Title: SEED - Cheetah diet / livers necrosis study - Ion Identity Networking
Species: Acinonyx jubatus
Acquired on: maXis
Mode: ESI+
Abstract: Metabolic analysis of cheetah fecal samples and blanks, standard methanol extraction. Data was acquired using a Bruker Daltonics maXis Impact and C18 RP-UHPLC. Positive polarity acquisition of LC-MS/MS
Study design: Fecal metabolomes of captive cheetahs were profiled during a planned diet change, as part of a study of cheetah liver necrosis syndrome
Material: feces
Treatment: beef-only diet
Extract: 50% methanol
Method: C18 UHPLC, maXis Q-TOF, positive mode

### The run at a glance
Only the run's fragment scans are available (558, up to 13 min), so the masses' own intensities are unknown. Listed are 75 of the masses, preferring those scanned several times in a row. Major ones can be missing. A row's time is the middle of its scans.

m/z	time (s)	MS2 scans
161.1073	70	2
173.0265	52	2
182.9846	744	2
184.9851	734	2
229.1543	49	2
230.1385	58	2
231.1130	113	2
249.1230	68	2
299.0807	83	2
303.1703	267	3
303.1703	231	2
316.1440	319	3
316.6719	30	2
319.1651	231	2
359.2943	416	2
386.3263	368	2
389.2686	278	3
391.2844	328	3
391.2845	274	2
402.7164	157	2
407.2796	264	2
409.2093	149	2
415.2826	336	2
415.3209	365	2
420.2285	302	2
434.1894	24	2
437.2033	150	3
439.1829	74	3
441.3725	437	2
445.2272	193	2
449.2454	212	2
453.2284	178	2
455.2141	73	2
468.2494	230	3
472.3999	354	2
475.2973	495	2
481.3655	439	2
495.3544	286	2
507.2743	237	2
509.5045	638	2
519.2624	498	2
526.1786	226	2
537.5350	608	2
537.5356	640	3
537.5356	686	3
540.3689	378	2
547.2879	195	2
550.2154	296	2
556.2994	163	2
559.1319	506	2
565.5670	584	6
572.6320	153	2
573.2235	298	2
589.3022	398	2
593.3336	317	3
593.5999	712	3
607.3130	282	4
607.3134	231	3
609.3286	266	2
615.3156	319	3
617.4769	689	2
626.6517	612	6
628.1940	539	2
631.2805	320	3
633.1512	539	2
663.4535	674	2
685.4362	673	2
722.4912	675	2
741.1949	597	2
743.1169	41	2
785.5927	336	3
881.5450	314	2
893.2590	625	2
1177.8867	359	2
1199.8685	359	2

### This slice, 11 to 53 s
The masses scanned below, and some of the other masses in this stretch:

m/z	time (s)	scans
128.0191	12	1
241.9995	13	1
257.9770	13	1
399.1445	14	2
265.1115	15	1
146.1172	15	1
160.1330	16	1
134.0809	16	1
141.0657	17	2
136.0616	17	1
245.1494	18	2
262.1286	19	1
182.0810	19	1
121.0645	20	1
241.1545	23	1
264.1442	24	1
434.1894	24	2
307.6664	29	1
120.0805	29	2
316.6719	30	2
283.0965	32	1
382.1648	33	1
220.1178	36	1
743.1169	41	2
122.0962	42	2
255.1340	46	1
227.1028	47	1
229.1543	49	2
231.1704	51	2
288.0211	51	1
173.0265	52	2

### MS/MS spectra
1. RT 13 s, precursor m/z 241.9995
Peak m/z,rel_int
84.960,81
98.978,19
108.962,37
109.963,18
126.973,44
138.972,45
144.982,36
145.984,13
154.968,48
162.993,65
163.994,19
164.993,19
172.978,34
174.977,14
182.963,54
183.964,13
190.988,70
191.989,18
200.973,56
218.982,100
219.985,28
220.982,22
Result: Reads as inorganic or metal-containing ion. (p = 0.80)

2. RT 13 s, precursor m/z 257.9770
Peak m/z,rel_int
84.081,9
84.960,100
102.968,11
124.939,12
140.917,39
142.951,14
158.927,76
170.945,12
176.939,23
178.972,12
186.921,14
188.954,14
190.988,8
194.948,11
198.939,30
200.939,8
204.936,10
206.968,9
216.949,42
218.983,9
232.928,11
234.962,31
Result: Reads as inorganic or metal-containing ion. (p = 0.80)

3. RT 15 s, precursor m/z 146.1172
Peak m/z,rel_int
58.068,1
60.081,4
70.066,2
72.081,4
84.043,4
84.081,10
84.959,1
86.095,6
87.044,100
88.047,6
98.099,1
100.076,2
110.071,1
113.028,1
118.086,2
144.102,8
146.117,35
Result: Losses from the precursor: C3H9N to 87.044. Assigned product ions: 87.044 C4H7O2+, 86.095 C5H12N+, 84.081 C5H10N+, 84.043 C4H6NO+, 60.081 C3H10N+. Tentatively Acetylcholine, CC(=O)OCC[N+](C)(C)C (C7H16NO2, [M]+). (p = 0.57).
Candidates for C7H16NO2 [M]+, with the chance of each: Acetylcholine, CC(=O)OCC[N+](C)(C)C, p=57% | Deoxycarnitine, C[N+](C)(C)CCCC(=O)O, p=9% | none of these, p=34%

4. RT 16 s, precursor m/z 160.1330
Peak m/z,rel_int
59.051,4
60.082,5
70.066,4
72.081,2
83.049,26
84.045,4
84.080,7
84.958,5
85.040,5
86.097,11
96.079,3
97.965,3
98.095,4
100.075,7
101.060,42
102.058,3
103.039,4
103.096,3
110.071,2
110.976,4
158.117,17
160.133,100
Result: Losses from the precursor: C3H9N to 101.060. Composition C8H18NO2+; not identified further. A better scan would help confirm this. (p = 0.98)

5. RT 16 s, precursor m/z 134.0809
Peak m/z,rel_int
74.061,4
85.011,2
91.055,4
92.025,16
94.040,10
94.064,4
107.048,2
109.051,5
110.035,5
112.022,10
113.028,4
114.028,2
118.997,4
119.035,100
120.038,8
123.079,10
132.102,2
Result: Unknown.

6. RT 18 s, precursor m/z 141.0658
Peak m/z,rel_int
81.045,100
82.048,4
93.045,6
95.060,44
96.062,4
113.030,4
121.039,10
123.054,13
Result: Losses from the precursor: H2O to 123.054, CH2O2 to 95.060, C2H4O2 to 81.045. Assigned ions: 95.060 C5H7N2+, 93.045 C5H5N2+, 81.045 C4H5N2+. Likely imidazole propionate, O=C(O)CCc1c[nH]cn1 (C6H8N2O2, [M+H]+). (p = 0.71).
Candidates for C6H8N2O2 [M+H]+, with the chance of each: imidazole propionate, O=C(O)CCc1c[nH]cn1, p=71% | none of these, p=29%

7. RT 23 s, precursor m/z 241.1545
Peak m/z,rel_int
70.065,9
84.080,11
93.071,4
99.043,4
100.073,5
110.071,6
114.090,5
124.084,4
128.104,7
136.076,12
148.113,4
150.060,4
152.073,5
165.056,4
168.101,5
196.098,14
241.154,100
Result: Fragments: 136.076 C8H10NO+, 84.080 C5H10N+. Best ion formula, uncertain: C12H21N2O3+.

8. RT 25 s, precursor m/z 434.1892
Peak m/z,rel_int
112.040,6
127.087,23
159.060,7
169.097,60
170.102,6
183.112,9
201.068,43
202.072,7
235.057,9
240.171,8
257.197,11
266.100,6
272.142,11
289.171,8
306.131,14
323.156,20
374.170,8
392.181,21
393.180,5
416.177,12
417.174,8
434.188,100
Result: Ion C17H32N5O4S2+, likely [M+H]+ of C17H31N5O4S2; structure open. A better scan would help confirm this. (p = 0.79)

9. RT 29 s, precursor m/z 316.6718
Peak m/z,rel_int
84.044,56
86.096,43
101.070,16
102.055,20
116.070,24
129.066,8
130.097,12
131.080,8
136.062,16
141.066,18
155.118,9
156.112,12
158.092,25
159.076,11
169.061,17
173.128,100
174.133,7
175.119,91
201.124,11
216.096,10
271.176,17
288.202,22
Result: Fragments with one fitting formula: 116.070 C5H10NO2+, 102.055 C4H8NO2+, 86.096 C5H12N+, 84.044 C4H6NO+. Often a marker: 86.096 (leucine or isoleucine immonium), 84.044 (glutamate or glutamine fragment); isomers are possible.

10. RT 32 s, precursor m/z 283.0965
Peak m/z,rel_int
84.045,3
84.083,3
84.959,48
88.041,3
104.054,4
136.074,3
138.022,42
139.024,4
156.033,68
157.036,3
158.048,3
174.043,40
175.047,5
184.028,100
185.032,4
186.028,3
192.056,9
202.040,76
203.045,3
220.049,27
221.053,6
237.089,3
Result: Reads as calcium adduct ion (CaC11H19N2O4+). (p = 0.78)

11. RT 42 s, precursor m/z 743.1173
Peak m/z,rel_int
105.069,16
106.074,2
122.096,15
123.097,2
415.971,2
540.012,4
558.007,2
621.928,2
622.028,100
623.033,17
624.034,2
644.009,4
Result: Fragments with one fitting formula: 122.096 C8H12N+, 105.069 C8H9+.

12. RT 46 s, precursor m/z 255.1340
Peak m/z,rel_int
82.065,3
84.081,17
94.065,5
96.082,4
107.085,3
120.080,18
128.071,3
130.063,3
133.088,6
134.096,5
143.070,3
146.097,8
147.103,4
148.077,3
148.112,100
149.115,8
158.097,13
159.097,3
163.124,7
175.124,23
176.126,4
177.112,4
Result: Peaks explained: 148.112 C10H14N+, 120.080 C8H10N+, 84.081 C5H10N+. Ion C12H19N2O4+, likely [M+H]+ of C12H18N2O4; structure open. (p = 0.90)

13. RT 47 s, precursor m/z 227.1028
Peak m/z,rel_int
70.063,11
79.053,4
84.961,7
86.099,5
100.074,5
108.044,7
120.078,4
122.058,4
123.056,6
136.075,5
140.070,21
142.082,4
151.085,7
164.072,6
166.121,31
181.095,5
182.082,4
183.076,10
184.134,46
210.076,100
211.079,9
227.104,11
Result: Losses from the precursor: NH3 to 210.076. Assigned ions: 210.076 C10H12NO4+, 183.076 C8H11N2O3+, 140.070 C7H10NO2+, 136.075 C8H10NO+, 123.056 C6H7N2O+, 108.044 C6H6NO+. Tentatively Porphobilinogen, NCc1[nH]cc(CCC(=O)O)c1CC(=O)O (C10H14N2O4, [M+H]+). (p = 0.67).
Candidates for C10H14N2O4 [M+H]+, with the chance of each: Porphobilinogen, NCc1[nH]cc(CCC(=O)O)c1CC(=O)O, p=67% | none of these, p=33%

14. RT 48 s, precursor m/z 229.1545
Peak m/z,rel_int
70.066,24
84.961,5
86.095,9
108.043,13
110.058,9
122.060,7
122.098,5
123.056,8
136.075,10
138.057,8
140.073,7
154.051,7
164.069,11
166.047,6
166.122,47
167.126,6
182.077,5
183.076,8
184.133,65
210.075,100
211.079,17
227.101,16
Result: Losses from the precursor: CH3NO to 184.133. Fragment formulas: 184.133 C10H18NO2+, 166.122 C10H16NO+. Best ion formula, uncertain: C11H21N2O3+. (p = 0.67)

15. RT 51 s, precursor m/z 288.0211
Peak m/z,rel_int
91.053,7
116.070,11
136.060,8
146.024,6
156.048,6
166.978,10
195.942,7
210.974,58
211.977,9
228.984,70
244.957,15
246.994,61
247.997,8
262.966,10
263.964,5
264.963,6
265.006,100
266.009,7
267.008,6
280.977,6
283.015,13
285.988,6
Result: Reads as metal adduct ion. (p = 0.62)

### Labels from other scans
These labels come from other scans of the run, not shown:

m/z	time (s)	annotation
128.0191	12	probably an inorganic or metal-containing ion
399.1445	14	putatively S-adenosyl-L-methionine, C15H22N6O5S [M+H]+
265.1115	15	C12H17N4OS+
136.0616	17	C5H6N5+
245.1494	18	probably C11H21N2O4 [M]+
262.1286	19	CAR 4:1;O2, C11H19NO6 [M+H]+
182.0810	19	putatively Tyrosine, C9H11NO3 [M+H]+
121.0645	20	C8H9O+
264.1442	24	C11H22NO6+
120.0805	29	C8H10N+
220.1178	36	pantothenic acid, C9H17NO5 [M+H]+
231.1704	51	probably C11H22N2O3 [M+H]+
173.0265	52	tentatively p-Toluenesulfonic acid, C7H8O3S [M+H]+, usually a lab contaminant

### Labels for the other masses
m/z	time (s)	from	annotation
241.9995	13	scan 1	probably an inorganic or metal-containing ion
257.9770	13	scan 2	probably an inorganic or metal-containing ion
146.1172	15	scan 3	tentatively Acetylcholine, C7H16NO2 [M]+
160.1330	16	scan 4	probably C8H18NO2+
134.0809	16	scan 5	unknown
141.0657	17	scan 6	likely imidazole propionate, C6H8N2O2 [M+H]+
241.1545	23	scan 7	tentatively C12H21N2O3+
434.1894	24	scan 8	probably C17H31N5O4S2 [M+H]+
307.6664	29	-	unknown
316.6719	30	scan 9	unknown
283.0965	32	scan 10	probably a calcium adduct ion
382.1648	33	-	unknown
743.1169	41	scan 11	unknown
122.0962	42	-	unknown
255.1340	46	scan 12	probably C12H18N2O4 [M+H]+
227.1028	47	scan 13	tentatively Porphobilinogen, C10H14N2O4 [M+H]+
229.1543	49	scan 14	tentatively C11H21N2O3+
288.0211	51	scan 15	probably a metal adduct ion